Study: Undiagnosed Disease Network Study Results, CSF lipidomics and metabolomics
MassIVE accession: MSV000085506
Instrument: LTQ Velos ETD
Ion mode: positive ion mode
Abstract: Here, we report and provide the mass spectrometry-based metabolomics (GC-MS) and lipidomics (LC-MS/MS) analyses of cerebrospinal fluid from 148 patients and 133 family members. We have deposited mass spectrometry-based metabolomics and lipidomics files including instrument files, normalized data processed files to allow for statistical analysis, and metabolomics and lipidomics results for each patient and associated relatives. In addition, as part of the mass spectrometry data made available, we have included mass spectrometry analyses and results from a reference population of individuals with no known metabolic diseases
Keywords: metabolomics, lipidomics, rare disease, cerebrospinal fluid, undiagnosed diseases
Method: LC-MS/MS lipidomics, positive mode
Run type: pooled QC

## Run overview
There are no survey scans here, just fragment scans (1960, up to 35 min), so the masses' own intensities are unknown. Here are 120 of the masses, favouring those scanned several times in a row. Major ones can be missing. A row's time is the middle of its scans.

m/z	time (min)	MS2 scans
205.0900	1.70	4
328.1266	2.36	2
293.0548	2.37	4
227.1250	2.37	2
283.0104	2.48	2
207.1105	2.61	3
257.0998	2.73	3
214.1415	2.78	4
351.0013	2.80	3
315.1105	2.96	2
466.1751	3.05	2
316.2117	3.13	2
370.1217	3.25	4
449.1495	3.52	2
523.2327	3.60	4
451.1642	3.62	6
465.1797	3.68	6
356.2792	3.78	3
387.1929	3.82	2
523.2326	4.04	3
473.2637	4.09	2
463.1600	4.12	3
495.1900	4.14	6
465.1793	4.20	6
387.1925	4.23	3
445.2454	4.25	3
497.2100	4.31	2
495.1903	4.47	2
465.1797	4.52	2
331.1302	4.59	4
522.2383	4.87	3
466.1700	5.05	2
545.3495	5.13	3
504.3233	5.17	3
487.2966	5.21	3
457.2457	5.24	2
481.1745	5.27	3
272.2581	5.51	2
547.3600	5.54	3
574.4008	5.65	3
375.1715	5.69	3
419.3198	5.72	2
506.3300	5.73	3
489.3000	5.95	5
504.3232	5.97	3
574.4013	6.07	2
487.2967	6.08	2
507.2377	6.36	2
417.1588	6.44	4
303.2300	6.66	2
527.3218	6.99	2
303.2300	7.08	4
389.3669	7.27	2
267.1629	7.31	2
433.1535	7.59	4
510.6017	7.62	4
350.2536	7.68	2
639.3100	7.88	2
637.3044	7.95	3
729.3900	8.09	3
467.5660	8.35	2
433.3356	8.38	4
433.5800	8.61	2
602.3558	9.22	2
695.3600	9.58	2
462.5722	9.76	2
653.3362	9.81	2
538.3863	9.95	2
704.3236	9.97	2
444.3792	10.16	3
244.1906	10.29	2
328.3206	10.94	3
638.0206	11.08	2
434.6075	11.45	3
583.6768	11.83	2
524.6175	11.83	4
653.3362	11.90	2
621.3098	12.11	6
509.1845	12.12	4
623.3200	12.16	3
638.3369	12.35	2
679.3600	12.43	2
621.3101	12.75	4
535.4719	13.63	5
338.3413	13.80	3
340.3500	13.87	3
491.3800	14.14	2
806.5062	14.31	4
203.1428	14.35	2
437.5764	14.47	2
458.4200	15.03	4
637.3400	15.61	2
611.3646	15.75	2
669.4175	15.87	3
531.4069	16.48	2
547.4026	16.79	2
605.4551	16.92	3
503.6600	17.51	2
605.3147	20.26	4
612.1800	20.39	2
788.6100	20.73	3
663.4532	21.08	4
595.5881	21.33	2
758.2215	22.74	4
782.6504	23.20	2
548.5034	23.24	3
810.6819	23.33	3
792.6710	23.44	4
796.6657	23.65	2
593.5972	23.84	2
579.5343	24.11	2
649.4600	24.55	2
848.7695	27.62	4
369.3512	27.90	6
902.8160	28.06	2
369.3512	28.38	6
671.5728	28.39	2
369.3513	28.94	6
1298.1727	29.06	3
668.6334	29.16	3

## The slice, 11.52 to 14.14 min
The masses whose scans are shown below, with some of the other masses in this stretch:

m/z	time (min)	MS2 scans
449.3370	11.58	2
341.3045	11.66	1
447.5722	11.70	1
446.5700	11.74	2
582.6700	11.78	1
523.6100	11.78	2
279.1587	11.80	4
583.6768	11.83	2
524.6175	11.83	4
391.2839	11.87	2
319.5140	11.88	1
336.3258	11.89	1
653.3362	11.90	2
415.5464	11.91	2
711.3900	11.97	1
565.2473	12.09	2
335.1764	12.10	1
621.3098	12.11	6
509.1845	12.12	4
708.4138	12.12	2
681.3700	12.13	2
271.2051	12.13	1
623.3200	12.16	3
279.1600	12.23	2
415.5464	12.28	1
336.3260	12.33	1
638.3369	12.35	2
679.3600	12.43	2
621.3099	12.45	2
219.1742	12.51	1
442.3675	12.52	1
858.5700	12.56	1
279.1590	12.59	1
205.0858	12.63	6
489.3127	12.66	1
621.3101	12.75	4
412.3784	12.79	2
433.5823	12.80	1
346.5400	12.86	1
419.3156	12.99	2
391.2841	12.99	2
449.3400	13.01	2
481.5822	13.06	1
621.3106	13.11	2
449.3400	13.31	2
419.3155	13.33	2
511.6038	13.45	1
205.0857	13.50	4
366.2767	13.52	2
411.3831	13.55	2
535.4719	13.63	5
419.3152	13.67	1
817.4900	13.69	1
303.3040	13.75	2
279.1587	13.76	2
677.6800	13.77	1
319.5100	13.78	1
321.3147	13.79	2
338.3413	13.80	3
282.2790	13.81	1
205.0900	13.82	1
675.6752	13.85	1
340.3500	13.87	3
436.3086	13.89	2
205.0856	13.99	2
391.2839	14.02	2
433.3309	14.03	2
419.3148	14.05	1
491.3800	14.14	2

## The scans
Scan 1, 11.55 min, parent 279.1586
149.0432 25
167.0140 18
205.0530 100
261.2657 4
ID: Tentative composition C16H23O4+. Some main peaks are unassigned, so the spectrum may be mixed.

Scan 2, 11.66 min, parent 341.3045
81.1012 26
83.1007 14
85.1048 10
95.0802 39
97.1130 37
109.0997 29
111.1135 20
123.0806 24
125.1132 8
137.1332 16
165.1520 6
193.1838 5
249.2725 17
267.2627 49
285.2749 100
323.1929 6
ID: Tentative composition C21H41O3+. Some main peaks are unassigned, so the spectrum may be mixed.

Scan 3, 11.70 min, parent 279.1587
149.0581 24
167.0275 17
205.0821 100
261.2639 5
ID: Tentative composition C16H23O4+. Some main peaks are unassigned, so the spectrum may be mixed.

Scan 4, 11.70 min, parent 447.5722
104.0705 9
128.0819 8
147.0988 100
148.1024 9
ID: Small ions: 128.0819 C5H10N3O+, 104.0705 C4H10NO2+. Formula: undetermined. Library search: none.

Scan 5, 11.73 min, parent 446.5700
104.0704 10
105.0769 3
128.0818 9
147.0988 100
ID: Reads as siloxane background ion. This scan alone may not settle the call.

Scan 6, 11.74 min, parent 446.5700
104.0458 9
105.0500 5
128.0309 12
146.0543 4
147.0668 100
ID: Reads as siloxane background ion.

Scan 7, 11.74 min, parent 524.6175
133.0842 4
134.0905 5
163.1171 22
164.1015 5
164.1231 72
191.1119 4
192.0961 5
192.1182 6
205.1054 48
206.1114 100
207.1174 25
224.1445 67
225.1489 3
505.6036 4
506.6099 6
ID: Reads as inorganic or metal-containing ion. This scan alone may not settle the call.

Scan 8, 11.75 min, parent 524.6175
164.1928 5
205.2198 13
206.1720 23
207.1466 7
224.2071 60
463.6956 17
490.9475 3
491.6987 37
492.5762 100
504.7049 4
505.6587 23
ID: Reads as inorganic or metal-containing ion. This scan alone may not settle the call.

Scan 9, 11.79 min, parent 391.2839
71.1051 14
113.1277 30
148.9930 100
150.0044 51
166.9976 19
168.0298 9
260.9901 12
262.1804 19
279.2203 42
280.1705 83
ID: Tentative composition C24H39O4+. This scan alone may not settle the call. Some main peaks are unassigned, so the spectrum may be mixed.

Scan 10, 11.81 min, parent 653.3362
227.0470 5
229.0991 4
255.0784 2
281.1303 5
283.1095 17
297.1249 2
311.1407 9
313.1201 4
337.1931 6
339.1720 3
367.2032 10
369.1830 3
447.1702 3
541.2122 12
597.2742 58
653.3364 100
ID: Mass differences fit C4H8 to 597.2742. Candidate ion formulas, none certain: C34H55O8P2+ 0.63. If right, neutral C34H54O8P2, [M+H]+. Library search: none.

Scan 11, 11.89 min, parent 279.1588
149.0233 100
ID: Likely formula C16H22O4 ([M+H]+, ion C16H23O4+). Likely class: Benzene and substituted derivatives.

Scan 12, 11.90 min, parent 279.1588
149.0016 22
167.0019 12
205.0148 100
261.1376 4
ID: Tentative composition C16H23O4+. Some main peaks are unassigned, so the spectrum may be mixed.

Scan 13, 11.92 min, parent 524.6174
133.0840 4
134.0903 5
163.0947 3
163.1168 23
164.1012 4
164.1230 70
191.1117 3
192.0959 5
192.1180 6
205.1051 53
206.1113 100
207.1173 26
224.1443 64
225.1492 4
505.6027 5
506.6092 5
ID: Reads as inorganic or metal-containing ion. This scan alone may not settle the call.

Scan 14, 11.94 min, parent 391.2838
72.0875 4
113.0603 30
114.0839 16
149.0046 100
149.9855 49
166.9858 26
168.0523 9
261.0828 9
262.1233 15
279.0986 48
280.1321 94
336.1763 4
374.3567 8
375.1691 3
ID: Tentative composition C24H39O4+. Some main peaks are unassigned, so the spectrum may be mixed.

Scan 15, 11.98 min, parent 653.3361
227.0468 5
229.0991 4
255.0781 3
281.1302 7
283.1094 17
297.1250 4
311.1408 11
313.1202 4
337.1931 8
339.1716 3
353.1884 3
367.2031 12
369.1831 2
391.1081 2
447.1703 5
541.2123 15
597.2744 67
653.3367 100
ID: Mass differences fit C4H8 to 597.2744. Candidate ion formulas, none certain: C34H55O8P2+ 0.64. If right, neutral C34H54O8P2, [M+H]+. If C34H55O8P2+: peaks explained: 597.2744 C30H47O8P2+, 541.2123 C26H39O8P2+, 367.2031 C20H32O4P+, 283.1094 C14H20O4P+. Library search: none.

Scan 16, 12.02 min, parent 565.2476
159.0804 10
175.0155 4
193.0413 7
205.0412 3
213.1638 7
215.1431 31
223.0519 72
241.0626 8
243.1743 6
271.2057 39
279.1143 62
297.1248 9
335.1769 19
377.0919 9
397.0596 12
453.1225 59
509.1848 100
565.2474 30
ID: Mass differences fit C4H8 to 509.1848. Tentative composition C29H43O7P2+.

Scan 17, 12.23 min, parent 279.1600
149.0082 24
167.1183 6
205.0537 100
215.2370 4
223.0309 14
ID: Composition C16H23O4+; not identified further. This scan alone may not settle the call. Some main peaks are unassigned, so the spectrum may be mixed.

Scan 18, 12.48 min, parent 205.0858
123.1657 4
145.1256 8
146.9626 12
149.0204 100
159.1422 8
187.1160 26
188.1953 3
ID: Likely formula C12H12O3 ([M+H]+, ion C12H13O3+). Some main peaks are unassigned, so the spectrum may be mixed.

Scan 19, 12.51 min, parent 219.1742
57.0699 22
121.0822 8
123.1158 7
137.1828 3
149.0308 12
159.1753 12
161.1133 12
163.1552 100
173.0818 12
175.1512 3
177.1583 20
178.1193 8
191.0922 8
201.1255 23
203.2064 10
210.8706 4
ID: Tentative composition C15H23O+. This scan alone may not settle the call. Some main peaks are unassigned, so the spectrum may be mixed.

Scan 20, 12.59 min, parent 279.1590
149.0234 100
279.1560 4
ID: Likely formula C16H22O4 ([M+H]+, ion C16H23O4+). Likely class: Benzene and substituted derivatives.
Candidates for C16H22O4 [M+H]+, with the chance of each:
  Dibutyl phthalate, CCCCOC(=O)c1ccccc1C(=O)OCCCC 0.35
  Diisobutyl phthalate, CC(C)COC(=O)c1ccccc1C(=O)OCC(C)C 0.07
  Octyl hydrogen phthalate, CCCCCCCCOC(=O)c1ccccc1C(=O)O 0.06
  other 0.52

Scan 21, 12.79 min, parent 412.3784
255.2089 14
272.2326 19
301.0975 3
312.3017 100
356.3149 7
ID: Tentative composition C25H50NO3+.

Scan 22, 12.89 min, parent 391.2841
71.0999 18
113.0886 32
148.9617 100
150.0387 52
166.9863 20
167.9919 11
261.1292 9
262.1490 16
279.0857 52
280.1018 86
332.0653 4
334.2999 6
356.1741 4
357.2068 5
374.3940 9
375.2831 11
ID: Tentative composition C24H39O4+. This scan alone may not settle the call. Some main peaks are unassigned, so the spectrum may be mixed.

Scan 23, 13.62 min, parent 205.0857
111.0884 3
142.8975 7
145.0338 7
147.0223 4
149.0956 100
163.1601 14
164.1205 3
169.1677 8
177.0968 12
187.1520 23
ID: Tentative composition C12H13O3+.
Candidates for C12H12O3 [M+H]+, with the chance of each:
  4-ethyl-7-methoxycoumarin, CCc1cc(=O)oc2cc(OC)ccc12 0.34
  O=Cc1oc2c(c1C1CC1)C(=O)CCC2 0.03
  other 0.63

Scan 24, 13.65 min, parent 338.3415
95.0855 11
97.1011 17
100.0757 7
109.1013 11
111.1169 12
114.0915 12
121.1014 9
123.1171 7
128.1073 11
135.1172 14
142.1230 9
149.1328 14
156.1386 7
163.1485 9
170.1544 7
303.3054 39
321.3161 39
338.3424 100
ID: Lipid FA 22:1 amide (C22H43NO, [M+H]+), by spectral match.

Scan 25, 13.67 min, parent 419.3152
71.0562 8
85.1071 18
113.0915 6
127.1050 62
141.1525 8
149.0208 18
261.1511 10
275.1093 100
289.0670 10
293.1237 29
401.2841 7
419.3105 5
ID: Composition C26H43O4+; not identified further. This scan alone may not settle the call. Some main peaks are unassigned, so the spectrum may be mixed.

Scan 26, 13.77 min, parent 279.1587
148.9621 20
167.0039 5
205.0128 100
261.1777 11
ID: Composition C16H23O4+; not identified further. This scan alone may not settle the call. Some main peaks are unassigned, so the spectrum may be mixed.

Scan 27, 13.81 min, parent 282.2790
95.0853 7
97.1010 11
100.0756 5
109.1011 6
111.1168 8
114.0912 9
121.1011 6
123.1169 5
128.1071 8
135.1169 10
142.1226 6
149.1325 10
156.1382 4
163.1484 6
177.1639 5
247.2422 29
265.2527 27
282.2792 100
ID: Mass differences fit NH3 to 265.2527, H2O + NH3 to 247.2422. Assigned ions: 265.2527 C18H33O+, 247.2422 C18H31+, 135.1169 C10H15+, 97.1010 C7H13+. Tentatively the lipid FA 18:1 amide (C18H35NO, [M+H]+).

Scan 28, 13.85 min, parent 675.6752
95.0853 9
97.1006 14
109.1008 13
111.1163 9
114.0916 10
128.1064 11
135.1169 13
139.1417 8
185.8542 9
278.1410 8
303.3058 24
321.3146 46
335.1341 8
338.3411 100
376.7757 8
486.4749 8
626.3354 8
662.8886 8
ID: This mass peaks at the same time as that of scan 24, and together they fit one molecule, C22H43NO, as [M+H]+ there and [2M+H]+ here. That would make the ion C44H87N2O2+.

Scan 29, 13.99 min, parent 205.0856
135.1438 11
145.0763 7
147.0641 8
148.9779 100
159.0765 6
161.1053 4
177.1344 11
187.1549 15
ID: Tentative composition C12H13O3+. This scan alone may not settle the call. Some main peaks are unassigned, so the spectrum may be mixed.

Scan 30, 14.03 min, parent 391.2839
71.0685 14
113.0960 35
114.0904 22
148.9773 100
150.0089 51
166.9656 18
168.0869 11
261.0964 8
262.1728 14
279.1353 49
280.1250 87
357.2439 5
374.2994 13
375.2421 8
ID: Tentative composition C24H39O4+. Some main peaks are unassigned, so the spectrum may be mixed.

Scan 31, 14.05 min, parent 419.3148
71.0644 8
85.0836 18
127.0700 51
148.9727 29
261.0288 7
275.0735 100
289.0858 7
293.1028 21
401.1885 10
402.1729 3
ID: Tentative composition C26H43O4+. This scan alone may not settle the call. Some main peaks are unassigned, so the spectrum may be mixed.

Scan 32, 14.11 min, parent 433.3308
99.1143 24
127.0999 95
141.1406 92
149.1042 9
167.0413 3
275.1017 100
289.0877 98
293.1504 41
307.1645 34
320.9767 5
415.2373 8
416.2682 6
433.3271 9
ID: Composition C27H45O4+; not identified further. This scan alone may not settle the call. Some main peaks are unassigned, so the spectrum may be mixed.

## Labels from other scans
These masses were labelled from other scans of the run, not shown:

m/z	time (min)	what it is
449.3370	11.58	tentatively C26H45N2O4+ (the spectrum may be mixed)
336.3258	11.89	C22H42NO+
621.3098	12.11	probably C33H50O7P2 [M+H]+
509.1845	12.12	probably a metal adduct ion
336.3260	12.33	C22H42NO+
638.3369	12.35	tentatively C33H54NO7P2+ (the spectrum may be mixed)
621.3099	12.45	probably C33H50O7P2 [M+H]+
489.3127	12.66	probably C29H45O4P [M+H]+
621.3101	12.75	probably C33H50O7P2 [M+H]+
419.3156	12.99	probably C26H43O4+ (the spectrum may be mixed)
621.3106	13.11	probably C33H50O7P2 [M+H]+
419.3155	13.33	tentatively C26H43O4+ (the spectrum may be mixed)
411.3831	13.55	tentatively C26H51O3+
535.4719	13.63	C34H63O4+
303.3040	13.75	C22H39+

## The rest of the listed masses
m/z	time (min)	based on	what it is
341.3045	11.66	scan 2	tentatively C21H41O3+ (the spectrum may be mixed)
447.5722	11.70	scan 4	unassigned
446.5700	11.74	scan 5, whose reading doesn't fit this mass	unassigned
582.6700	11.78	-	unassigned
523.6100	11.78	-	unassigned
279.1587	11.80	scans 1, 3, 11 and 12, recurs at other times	probably C16H22O4 [M+H]+ (perhaps background, or a peak's tail)
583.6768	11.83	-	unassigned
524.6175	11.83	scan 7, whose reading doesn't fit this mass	unassigned
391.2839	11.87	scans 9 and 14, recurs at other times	tentatively C24H39O4+ (the spectrum may be mixed) (perhaps background, or a peak's tail)
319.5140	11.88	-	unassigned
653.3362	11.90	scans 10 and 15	unassigned
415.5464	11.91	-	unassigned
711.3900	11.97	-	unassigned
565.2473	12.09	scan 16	tentatively C29H43O7P2+
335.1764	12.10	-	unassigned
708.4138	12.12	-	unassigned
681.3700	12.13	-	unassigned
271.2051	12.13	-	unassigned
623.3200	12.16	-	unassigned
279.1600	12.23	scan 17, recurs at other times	probably C16H23O4+ (the spectrum may be mixed) (perhaps background, or a peak's tail)
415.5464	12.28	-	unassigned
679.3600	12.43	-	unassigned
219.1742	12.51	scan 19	tentatively C15H23O+ (the spectrum may be mixed)
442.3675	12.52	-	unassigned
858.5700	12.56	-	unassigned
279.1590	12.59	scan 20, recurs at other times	probably C16H22O4 [M+H]+ (perhaps background, or a peak's tail)
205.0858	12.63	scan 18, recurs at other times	probably C12H12O3 [M+H]+ (the spectrum may be mixed) (perhaps background, or a peak's tail)
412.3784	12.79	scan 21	tentatively C25H50NO3+
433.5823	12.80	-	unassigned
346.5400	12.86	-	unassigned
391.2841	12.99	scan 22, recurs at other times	tentatively C24H39O4+ (the spectrum may be mixed) (perhaps background, or a peak's tail)
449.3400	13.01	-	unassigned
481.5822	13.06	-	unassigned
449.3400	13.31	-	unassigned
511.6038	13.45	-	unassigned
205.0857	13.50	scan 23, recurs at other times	tentatively C12H13O3+ (perhaps background, or a peak's tail)
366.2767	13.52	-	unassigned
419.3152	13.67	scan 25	probably C26H43O4+ (the spectrum may be mixed)
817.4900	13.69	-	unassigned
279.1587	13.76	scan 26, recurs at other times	probably C16H23O4+ (the spectrum may be mixed) (perhaps background, or a peak's tail)
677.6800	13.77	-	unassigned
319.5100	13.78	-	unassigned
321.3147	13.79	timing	probably [M+H-NH3]+ of the molecule that gives 338.3413 (putatively FA 22:1 amide), usually a lab contaminant
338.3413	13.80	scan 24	putatively FA 22:1 amide, C22H43NO [M+H]+, usually a lab contaminant
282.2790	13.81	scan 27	tentatively FA 18:1 amide, C18H35NO [M+H]+, usually a lab contaminant
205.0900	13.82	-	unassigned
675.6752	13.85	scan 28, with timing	probably [2M+H]+ of the molecule that gives 338.3413 (putatively FA 22:1 amide), usually a lab contaminant
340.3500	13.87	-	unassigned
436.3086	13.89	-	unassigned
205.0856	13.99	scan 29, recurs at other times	tentatively C12H13O3+ (the spectrum may be mixed) (perhaps background, or a peak's tail)
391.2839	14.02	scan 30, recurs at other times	tentatively C24H39O4+ (the spectrum may be mixed) (perhaps background, or a peak's tail)
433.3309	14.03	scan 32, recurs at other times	probably C27H45O4+ (the spectrum may be mixed) (perhaps background, or a peak's tail)
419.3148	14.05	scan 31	tentatively C26H43O4+ (the spectrum may be mixed)
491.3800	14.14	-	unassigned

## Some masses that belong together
- At 13.80 min, 3 masses probably come from one molecule, putatively FA 22:1 amide (C22H43NO), usually a lab contaminant: 338.3413 [M+H]+, 675.6752 [2M+H]+ and 321.3147 [M+H-NH3]+.